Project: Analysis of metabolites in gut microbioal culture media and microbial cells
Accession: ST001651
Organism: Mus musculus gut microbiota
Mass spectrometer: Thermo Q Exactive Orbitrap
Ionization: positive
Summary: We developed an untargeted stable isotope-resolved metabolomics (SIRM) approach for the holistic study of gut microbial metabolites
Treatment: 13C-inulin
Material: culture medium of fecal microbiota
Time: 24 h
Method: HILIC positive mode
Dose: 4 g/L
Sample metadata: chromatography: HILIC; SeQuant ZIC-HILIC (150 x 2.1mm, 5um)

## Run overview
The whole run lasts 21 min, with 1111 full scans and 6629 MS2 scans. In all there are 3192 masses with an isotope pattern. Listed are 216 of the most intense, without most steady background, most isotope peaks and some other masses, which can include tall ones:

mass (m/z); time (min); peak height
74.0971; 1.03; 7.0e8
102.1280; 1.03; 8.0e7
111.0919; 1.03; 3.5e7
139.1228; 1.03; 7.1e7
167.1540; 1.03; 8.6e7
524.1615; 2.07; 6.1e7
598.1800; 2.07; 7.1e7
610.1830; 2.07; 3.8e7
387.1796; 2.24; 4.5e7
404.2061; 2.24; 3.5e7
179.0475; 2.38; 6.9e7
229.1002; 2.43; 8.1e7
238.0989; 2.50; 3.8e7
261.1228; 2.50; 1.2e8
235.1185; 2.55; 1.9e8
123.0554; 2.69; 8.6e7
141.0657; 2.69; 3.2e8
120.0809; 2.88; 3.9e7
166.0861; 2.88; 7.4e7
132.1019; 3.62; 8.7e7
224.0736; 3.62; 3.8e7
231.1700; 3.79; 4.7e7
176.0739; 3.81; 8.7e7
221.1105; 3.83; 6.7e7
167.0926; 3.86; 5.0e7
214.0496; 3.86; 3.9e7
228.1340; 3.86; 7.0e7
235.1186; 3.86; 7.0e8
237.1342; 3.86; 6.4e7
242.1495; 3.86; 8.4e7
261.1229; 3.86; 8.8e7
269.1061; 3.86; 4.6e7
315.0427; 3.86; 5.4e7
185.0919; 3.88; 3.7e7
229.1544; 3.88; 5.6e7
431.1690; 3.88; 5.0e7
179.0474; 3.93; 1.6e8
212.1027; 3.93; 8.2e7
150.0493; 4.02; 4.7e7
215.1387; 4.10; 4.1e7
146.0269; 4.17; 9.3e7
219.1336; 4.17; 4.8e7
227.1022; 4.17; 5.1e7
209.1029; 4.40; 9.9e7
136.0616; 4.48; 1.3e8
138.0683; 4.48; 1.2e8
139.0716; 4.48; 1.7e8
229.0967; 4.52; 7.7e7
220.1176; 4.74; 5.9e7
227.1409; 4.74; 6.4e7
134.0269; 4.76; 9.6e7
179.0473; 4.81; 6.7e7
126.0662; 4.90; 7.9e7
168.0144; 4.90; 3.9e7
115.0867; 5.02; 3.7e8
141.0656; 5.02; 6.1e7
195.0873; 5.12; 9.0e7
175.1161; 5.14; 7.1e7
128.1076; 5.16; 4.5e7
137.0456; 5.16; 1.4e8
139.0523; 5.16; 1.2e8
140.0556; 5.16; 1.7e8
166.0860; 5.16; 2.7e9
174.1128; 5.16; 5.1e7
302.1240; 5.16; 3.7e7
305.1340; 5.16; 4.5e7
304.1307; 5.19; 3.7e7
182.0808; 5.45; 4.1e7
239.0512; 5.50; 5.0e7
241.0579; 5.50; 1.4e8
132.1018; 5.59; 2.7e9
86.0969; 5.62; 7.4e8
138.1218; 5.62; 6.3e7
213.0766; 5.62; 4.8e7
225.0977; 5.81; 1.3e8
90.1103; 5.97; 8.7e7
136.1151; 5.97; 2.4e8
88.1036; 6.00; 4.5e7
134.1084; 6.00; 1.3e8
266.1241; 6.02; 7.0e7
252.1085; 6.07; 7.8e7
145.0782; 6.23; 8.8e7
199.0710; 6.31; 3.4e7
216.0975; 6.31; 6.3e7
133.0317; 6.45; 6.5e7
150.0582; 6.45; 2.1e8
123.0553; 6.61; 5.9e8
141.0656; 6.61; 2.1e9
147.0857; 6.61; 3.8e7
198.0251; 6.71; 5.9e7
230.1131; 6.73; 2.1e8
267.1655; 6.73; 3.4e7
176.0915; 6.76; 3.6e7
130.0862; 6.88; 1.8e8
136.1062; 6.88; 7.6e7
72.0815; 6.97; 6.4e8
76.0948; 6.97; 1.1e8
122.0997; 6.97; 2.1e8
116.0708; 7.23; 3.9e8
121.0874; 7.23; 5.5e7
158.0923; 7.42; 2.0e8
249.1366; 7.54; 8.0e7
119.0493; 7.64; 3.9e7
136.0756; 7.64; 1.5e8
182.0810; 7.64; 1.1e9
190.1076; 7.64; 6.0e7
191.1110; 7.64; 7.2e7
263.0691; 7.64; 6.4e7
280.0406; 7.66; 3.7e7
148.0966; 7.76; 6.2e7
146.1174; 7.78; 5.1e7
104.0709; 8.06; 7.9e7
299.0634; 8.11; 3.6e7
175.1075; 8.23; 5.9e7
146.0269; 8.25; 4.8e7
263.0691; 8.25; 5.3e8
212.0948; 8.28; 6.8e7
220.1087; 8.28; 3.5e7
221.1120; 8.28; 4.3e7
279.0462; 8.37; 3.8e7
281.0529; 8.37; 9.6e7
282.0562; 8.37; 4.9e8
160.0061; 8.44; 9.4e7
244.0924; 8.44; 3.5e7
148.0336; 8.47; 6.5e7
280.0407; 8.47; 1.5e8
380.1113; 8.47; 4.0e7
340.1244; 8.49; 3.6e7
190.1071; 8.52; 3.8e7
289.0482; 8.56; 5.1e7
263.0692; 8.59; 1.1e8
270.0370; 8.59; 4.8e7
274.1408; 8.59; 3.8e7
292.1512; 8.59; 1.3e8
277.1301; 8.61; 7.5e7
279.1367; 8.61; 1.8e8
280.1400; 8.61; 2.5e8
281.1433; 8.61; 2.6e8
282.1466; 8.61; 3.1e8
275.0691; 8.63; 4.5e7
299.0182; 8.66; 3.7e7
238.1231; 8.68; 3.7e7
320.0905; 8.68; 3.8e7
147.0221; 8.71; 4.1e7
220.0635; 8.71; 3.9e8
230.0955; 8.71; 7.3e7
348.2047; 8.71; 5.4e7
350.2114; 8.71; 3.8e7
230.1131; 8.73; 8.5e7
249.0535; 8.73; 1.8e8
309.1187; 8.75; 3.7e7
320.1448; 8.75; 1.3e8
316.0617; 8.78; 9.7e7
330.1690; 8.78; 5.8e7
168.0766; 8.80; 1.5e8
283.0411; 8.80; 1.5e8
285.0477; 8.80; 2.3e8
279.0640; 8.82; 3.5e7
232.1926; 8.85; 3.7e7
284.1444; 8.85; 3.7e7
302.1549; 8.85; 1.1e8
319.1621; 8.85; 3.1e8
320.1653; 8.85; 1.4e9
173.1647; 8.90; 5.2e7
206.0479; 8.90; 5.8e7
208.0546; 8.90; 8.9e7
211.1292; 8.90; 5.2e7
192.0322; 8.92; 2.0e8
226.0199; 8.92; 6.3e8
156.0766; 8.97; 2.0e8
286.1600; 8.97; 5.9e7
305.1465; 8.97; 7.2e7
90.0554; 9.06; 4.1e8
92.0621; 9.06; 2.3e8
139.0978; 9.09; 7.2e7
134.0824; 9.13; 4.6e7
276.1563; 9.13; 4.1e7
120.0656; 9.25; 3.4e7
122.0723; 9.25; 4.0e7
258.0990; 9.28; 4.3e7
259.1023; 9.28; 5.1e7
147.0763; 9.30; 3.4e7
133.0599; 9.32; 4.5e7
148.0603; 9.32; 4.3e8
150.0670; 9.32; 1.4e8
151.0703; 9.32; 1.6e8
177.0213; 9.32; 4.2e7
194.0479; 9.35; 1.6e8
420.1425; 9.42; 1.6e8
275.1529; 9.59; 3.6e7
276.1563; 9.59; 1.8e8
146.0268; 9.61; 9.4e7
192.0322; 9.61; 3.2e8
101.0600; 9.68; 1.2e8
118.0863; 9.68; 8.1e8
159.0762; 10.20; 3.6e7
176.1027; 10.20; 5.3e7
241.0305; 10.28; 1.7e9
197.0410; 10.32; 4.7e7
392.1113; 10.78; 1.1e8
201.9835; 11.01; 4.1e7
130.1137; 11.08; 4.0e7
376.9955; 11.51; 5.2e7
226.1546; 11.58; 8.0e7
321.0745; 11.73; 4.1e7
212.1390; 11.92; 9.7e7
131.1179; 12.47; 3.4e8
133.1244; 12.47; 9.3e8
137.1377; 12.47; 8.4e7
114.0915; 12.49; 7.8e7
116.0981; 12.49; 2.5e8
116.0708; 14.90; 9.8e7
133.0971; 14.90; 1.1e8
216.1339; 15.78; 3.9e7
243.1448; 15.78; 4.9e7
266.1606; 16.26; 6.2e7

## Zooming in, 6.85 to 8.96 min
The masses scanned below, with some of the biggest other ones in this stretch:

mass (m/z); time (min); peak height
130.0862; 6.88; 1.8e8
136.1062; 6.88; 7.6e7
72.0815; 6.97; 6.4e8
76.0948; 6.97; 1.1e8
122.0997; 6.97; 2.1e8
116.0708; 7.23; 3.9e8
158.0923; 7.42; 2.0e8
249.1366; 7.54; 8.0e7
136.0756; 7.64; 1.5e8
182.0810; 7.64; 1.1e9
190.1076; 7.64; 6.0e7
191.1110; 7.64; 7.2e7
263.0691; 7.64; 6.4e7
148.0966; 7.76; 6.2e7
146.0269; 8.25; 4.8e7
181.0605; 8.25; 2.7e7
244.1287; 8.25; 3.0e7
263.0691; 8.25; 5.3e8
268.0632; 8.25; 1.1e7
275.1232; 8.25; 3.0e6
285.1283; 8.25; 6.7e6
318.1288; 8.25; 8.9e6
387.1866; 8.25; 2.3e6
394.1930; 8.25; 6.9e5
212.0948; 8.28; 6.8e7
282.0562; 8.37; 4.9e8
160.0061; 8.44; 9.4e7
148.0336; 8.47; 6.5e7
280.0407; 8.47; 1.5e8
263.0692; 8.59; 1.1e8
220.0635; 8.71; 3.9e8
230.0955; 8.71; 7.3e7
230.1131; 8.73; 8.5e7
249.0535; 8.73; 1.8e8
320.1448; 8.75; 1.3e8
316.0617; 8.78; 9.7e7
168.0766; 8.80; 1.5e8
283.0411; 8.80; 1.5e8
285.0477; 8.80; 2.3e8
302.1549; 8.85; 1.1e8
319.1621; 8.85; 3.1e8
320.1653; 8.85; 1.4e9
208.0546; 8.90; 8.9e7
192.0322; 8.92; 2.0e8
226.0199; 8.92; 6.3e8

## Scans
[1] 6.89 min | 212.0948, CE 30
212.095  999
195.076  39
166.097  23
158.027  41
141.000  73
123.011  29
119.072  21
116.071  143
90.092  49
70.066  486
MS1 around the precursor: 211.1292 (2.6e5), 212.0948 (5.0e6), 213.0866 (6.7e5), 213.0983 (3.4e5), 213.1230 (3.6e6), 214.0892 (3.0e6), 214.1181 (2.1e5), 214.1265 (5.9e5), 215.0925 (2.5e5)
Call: Ion formula probably C7H18NO4S+.
Annotated peaks: 70.066: C4H8N+; 90.092: C4H12NO+; 116.071: C5H10NO2+; 123.011: C3H7O3S+; 212.095: C7H18NO4S+ (precursor)

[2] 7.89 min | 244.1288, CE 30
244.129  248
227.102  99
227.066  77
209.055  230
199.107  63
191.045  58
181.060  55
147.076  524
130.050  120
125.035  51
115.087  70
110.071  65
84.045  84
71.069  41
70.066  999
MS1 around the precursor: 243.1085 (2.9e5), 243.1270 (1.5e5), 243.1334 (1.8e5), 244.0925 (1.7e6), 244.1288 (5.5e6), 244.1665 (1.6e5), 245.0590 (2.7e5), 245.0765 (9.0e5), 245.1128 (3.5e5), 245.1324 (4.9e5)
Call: [M+H]+ of C10H17N3O4; a weak lead is Pro-Gln, NC(=O)CCC(NC(=O)C1CCCN1)C(=O)O or something close to it. Class: Carboxylic acids and derivatives.
Annotated peaks: 70.066: C4H8N+; 84.045: C4H6NO+; 110.071: C5H8N3+; 115.087: C5H11N2O+; 125.035: C5H5N2O2+; 130.050: C5H8NO3+; 147.076: C5H11N2O3+; 181.060: C8H9N2O3+; 199.107: C9H15N2O3+; 227.102: C10H15N2O4+; 244.129: C10H18N3O4+ (precursor)

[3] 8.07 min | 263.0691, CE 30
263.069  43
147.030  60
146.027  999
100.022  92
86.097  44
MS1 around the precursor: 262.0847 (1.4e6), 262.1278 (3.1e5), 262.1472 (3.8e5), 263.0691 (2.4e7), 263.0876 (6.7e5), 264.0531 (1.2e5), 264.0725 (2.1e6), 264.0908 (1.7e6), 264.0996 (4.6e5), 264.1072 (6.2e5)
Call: Ion C9H15N2O5S+, likely [M+H]+ of C9H14N2O5S; structure open. Class: Carboxylic acids and derivatives.
Annotated peaks: 86.097: C5H12N+; 100.022: C4H6NS+; 146.027: C5H8NO2S+; 263.069: C9H15N2O5S+ (precursor)
Candidates for C9H14N2O5S [M+H]+, with the chance of each: CC(NC(=O)C1(C)NC(C(=O)O)CS1)C(=O)O (in silico): 0.19; none of these: 0.81

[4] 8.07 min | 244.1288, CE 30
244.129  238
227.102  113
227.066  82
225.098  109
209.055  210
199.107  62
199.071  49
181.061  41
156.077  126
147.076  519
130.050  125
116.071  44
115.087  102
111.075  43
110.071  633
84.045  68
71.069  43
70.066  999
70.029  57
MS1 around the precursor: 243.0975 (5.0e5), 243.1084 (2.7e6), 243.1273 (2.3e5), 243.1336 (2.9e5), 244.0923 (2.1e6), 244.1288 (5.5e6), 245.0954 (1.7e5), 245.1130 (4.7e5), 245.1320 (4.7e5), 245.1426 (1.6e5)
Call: [M+H]+ of C10H17N3O4; a weak lead is Pro-Gln, NC(=O)CCC(NC(=O)C1CCCN1)C(=O)O or something close to it. Class: Carboxylic acids and derivatives.
Annotated peaks: 70.029: C3H4NO+; 70.066: C4H8N+; 84.045: C4H6NO+; 110.071: C5H8N3+; 115.087: C5H11N2O+; 116.071: C5H10NO2+; 130.050: C5H8NO3+; 147.076: C5H11N2O3+; 156.077: C6H10N3O2+; 181.061: C8H9N2O3+; 199.071: C8H11N2O4+; 199.107: C9H15N2O3+; 227.102: C10H15N2O4+; 244.129: C10H18N3O4+ (precursor)

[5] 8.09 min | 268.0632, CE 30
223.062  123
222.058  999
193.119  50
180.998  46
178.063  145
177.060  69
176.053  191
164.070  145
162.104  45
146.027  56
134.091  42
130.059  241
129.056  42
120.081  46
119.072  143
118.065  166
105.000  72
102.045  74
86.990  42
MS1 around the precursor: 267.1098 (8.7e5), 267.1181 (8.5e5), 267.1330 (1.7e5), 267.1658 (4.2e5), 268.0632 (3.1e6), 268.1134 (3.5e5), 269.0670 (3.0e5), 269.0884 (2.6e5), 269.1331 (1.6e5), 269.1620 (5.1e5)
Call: Ion C12H14NO4S+, likely [M+H]+ of C12H13NO4S; structure open. Class: Carboxylic acids and derivatives.
Annotated peaks: 86.990: C3H3OS+; 105.000: C3H5O2S+; 118.065: C8H8N+; 120.081: C8H10N+; 146.027: C5H8NO2S+; 164.070: C9H10NO2+; 176.053: C10H10NS+; 178.063: C10H10O3+•; 222.058: C11H12NO2S+
Candidates for C12H13NO4S [M+H]+, with the chance of each: O=C(O)C1CSC(Cc2ccccc2)(C(=O)O)N1 (in silico): 0.17; O=C(O)C1CSC(C(C(=O)O)c2ccccc2)N1: 0.03; none of these: 0.80

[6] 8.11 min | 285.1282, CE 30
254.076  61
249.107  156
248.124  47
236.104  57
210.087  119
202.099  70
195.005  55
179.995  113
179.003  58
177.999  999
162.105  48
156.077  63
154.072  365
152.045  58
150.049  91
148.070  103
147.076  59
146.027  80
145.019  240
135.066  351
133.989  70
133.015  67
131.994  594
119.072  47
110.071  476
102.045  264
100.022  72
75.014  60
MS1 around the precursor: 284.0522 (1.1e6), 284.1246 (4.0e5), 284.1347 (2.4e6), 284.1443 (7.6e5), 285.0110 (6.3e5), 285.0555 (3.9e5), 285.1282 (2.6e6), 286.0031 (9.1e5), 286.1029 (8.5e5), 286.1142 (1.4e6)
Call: Precursor loses 2 H2O to 249.107. Low-mass fragments fit 156.077 C6H10N3O2+, 152.045 C6H6N3O2+, 147.076 C5H11N2O3+.

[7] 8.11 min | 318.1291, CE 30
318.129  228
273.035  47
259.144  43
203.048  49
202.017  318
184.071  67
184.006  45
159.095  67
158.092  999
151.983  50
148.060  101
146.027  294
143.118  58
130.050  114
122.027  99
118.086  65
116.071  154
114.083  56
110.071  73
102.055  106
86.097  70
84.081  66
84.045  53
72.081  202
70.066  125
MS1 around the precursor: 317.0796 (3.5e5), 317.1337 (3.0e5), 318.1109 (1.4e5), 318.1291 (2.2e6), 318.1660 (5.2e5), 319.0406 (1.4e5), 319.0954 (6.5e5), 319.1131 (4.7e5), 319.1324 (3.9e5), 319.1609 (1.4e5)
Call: Low-mass fragments fit 158.092 C6H12N3O2+, 143.118 C7H15N2O+, 130.050 C5H8NO3+, 118.086 C5H12NO2+, 116.071 C5H10NO2+, 110.071 C5H8N3+, 102.055 C4H8NO2+, 86.097 C5H12N+, 84.081 C5H10N+, 84.045 C4H6NO+, 72.081 C4H10N+, 70.066 C4H8N+.

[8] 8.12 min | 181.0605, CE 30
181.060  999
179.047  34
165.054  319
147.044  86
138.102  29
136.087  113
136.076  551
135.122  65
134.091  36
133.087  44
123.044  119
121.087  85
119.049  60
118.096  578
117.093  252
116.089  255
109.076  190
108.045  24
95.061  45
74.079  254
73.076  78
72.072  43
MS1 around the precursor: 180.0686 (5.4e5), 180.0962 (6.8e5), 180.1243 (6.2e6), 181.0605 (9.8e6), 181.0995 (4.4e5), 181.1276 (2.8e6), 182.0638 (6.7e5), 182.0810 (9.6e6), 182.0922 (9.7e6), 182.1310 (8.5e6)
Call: Ion formula probably C8H9N2O3+. Another ion of the same compound would help confirm this. Some main peaks are unassigned, so the spectrum may be mixed.

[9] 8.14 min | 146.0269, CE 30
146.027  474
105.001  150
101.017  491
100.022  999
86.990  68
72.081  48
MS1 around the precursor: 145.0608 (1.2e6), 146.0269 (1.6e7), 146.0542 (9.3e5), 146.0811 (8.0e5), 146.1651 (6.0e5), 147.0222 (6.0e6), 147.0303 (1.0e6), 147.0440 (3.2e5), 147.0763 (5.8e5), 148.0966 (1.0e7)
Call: Ion C5H8NO2S+, likely [M+H]+ of C5H7NO2S; structure open. Class: Carboxylic acids and derivatives.
Annotated peaks: 86.990: C3H3OS+; 100.022: C4H6NS+; 105.001: C3H5O2S+; 146.027: C5H8NO2S+ (precursor)
Candidates, with the chance of each: 2-methyl-4,5-dihydro-1,3-thiazole-4-carboxylic acid, CC1=NC(C(=O)O)CS1 as [M+H]+: 0.15; N-acetyl-l-cysteine, CC(=O)NC(CS)C(=O)O as [M+H-H2O]+: 0.07; 2-(ethynylamino)-3-sulfanylpropanoic acid, C#CNC(CS)C(=O)O as [M+H]+: 0.04; 3,4-dihydro-2H-1,4-thiazine-3-carboxylic acid, O=C(O)C1CSC=CN1 as [M+H]+ (in silico): 0.03; none of these: 0.71

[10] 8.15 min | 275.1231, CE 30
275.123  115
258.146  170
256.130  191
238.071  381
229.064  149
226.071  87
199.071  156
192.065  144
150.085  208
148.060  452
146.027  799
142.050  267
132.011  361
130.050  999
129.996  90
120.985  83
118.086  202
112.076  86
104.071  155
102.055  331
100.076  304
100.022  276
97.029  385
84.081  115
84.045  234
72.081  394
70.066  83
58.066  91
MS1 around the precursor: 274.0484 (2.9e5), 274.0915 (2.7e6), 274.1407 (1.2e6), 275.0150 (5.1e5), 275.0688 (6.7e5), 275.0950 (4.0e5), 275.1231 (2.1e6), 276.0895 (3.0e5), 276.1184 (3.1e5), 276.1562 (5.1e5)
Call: Ion formula probably C11H19N2O6+. The call may need more than this one scan.
Annotated peaks: 58.066: C3H8N+; 70.066: C4H8N+; 72.081: C4H10N+; 84.045: C4H6NO+; 84.081: C5H10N+; 97.029: C5H5O2+; 100.076: C5H10NO+; 102.055: C4H8NO2+; 104.071: C4H10NO2+; 112.076: C6H10NO+; 118.086: C5H12NO2+; 130.050: C5H8NO3+; 142.050: C6H8NO3+; 148.060: C5H10NO4+; 192.065: C10H10NO3+; 199.071: C8H11N2O4+; 226.071: C10H12NO5+; 275.123: C11H19N2O6+ (precursor)
Candidates for C11H18N2O6 [M+H]+, with the chance of each: CC(C)C(NC(=O)CCC(NC=O)C(=O)O)C(=O)O (in silico): 0.10; none of these: 0.90

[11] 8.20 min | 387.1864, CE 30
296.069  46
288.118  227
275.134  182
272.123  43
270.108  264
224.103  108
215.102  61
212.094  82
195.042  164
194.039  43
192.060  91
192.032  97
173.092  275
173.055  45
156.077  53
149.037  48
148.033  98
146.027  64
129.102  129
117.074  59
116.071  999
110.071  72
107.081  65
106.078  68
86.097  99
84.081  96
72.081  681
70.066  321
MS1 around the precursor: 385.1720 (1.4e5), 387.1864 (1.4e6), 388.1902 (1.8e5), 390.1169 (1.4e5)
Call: Ion C16H27N4O7+, likely [M+H]+ of C16H26N4O7; structure open.
Annotated peaks: 70.066: C4H8N+; 72.081: C4H10N+; 84.081: C5H10N+; 86.097: C5H12N+; 107.081: C3H11N2O2+; 110.071: C5H8N3+; 116.071: C5H10NO2+; 129.102: C6H13N2O+; 156.077: C6H10N3O2+; 173.055: C6H9N2O4+; 173.092: C7H13N2O3+; 215.102: C9H15N2O4+; 224.103: C10H14N3O3+; 270.108: C11H16N3O5+; 275.134: C10H19N4O5+; 288.118: C11H18N3O6+
Candidates for C16H26N4O7 [M+H]+, with the chance of each: CC(C)C(N)C(=O)NC(CC(=O)O)C(=O)NCC(=O)N1CCCC1C(=O)O (in silico): 0.12; none of these: 0.88

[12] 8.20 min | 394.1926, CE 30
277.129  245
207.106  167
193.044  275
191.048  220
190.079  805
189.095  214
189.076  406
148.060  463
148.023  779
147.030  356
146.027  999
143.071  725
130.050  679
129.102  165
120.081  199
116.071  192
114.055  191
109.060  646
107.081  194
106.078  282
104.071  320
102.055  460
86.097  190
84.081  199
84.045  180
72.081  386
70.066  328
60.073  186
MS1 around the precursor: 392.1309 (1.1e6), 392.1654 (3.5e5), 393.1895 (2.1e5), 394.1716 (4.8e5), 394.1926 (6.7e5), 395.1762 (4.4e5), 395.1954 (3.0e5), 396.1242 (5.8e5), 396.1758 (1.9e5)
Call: Low-mass fragments fit 143.071 C7H11O3+, 130.050 C5H8NO3+, 129.102 C6H13N2O+, 120.081 C8H10N+, 116.071 C5H10NO2+, 114.055 C5H8NO2+, 104.071 C4H10NO2+, 102.055 C4H8NO2+, 86.097 C5H12N+, 84.081 C5H10N+, 84.045 C4H6NO+, 72.081 C4H10N+, 70.066 C4H8N+. Possible markers: 120.081 (phenylalanine immonium), 86.097 (leucine or isoleucine immonium), 84.081 (lysine or pipecolate immonium).

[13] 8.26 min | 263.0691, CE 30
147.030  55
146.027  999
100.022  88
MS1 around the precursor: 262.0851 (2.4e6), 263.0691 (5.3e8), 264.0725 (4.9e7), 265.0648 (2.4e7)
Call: Ion C9H15N2O5S+, likely [M+H]+ of C9H14N2O5S; structure open. Class: Carboxylic acids and derivatives.
Annotated peaks: 100.022: C4H6NS+; 146.027: C5H8NO2S+
Candidates for C9H14N2O5S [M+H]+, with the chance of each: CC(NC(=O)C1(C)NC(C(=O)O)CS1)C(=O)O (in silico): 0.19; none of these: 0.81

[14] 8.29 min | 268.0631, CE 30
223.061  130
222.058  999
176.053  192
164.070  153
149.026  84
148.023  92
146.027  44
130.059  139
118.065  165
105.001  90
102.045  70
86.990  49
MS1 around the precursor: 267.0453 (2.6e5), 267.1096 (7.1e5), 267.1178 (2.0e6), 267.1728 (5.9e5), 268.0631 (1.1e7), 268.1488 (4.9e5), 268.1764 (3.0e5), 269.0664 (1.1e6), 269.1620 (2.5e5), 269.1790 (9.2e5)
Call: Ion C12H14NO4S+, likely [M+H]+ of C12H13NO4S; structure open. Class: Carboxylic acids and derivatives.
Annotated peaks: 86.990: C3H3OS+; 105.001: C3H5O2S+; 118.065: C8H8N+; 146.027: C5H8NO2S+; 148.023: C8H6NS+; 164.070: C9H10NO2+; 176.053: C10H10NS+; 222.058: C11H12NO2S+
Candidates for C12H13NO4S [M+H]+, with the chance of each: O=C(O)C1CSC(Cc2ccccc2)(C(=O)O)N1 (in silico): 0.17; O=C(O)C1CSC(C(C(=O)O)c2ccccc2)N1: 0.03; none of these: 0.80

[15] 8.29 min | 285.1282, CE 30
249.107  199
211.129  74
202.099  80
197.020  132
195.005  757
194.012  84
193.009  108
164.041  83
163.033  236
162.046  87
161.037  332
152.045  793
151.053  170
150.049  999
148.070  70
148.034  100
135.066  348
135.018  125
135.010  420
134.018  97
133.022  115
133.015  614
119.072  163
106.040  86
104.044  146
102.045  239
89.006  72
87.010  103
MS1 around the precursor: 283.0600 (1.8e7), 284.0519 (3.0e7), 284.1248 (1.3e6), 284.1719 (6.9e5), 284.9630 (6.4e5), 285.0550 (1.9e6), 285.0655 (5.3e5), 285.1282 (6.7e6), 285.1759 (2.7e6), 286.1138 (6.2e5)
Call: Precursor loses 2 H2O to 249.107. Low-mass fragments fit 152.045 C6H6N3O2+.

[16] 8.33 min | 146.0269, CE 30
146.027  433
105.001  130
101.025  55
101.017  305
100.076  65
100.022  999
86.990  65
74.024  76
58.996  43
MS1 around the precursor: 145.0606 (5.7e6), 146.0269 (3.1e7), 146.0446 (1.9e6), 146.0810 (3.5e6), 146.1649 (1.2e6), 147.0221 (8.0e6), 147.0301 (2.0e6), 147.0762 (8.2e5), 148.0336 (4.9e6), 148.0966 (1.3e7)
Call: The ion is C5H8NO2S+. Class: Carboxylic acids and derivatives. Possibly formed in the source.
Annotated peaks: 58.996: C2H3S+; 74.024: C2H4NO2+; 86.990: C3H3OS+; 100.022: C4H6NS+; 105.001: C3H5O2S+; 146.027: C5H8NO2S+ (precursor)

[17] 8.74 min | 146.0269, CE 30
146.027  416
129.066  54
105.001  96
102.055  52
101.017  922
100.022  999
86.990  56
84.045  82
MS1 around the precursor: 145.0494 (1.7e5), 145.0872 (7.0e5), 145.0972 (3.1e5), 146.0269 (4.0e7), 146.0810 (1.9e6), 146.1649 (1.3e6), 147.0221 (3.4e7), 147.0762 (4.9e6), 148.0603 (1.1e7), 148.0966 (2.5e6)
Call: Ion C5H8NO2S+, likely [M+H]+ of C5H7NO2S; structure open. Class: Carboxylic acids and derivatives.
Annotated peaks: 84.045: C4H6NO+; 86.990: C3H3OS+; 100.022: C4H6NS+; 102.055: C4H8NO2+; 105.001: C3H5O2S+; 146.027: C5H8NO2S+ (precursor)
Candidates, with the chance of each: 2-methyl-4,5-dihydro-1,3-thiazole-4-carboxylic acid, CC1=NC(C(=O)O)CS1 as [M+H]+: 0.15; N-acetyl-l-cysteine, CC(=O)NC(CS)C(=O)O as [M+H-H2O]+: 0.07; 2-(ethynylamino)-3-sulfanylpropanoic acid, C#CNC(CS)C(=O)O as [M+H]+: 0.04; 3,4-dihydro-2H-1,4-thiazine-3-carboxylic acid, O=C(O)C1CSC=CN1 as [M+H]+ (in silico): 0.03; none of these: 0.71

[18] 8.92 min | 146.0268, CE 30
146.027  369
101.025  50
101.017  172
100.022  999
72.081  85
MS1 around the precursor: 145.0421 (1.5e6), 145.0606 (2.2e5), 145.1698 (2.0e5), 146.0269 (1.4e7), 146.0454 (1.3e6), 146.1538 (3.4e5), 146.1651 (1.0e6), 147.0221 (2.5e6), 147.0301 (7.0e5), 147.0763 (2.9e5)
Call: Ion C5H8NO2S+, likely [M+H]+ of C5H7NO2S; structure open. Class: Carboxylic acids and derivatives.
Annotated peaks: 100.022: C4H6NS+; 146.027: C5H8NO2S+ (precursor)
Candidates, with the chance of each: 2-methyl-4,5-dihydro-1,3-thiazole-4-carboxylic acid, CC1=NC(C(=O)O)CS1 as [M+H]+: 0.15; N-acetyl-l-cysteine, CC(=O)NC(CS)C(=O)O as [M+H-H2O]+: 0.07; 2-(ethynylamino)-3-sulfanylpropanoic acid, C#CNC(CS)C(=O)O as [M+H]+: 0.04; 3,4-dihydro-2H-1,4-thiazine-3-carboxylic acid, O=C(O)C1CSC=CN1 as [M+H]+ (in silico): 0.03; none of these: 0.71

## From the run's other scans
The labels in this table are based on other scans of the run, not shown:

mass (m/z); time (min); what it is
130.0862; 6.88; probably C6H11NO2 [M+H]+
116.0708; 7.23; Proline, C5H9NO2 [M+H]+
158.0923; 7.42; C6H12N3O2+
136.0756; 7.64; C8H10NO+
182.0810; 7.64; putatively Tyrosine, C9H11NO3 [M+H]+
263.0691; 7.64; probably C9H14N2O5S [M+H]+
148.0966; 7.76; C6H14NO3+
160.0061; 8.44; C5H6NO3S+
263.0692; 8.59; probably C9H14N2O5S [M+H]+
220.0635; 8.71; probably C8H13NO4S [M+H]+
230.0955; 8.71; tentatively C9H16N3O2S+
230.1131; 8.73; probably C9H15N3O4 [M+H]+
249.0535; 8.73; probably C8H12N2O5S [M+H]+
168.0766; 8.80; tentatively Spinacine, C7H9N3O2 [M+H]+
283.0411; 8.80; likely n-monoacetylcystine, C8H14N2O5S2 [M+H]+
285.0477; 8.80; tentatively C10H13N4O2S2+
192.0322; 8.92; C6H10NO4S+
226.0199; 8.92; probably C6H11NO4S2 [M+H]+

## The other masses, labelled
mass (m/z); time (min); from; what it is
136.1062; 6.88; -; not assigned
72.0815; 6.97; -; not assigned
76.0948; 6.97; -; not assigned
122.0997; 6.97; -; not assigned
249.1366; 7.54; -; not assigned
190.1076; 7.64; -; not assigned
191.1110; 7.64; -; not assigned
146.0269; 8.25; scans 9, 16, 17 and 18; probably C5H7NO2S [M+H]+
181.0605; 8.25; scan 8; tentatively C8H9N2O3+ (the spectrum may be mixed)
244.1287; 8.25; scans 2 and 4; tentatively Pro-Gln or an isomer, C10H17N3O4 [M+H]+
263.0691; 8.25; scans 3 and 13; probably C9H14N2O5S [M+H]+
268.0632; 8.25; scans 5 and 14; probably C12H13NO4S [M+H]+
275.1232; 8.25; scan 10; tentatively C11H19N2O6+
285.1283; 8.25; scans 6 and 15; not assigned
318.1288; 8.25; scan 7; not assigned
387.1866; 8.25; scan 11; probably C16H26N4O7 [M+H]+
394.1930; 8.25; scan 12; not assigned
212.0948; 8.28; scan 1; tentatively C7H18NO4S+
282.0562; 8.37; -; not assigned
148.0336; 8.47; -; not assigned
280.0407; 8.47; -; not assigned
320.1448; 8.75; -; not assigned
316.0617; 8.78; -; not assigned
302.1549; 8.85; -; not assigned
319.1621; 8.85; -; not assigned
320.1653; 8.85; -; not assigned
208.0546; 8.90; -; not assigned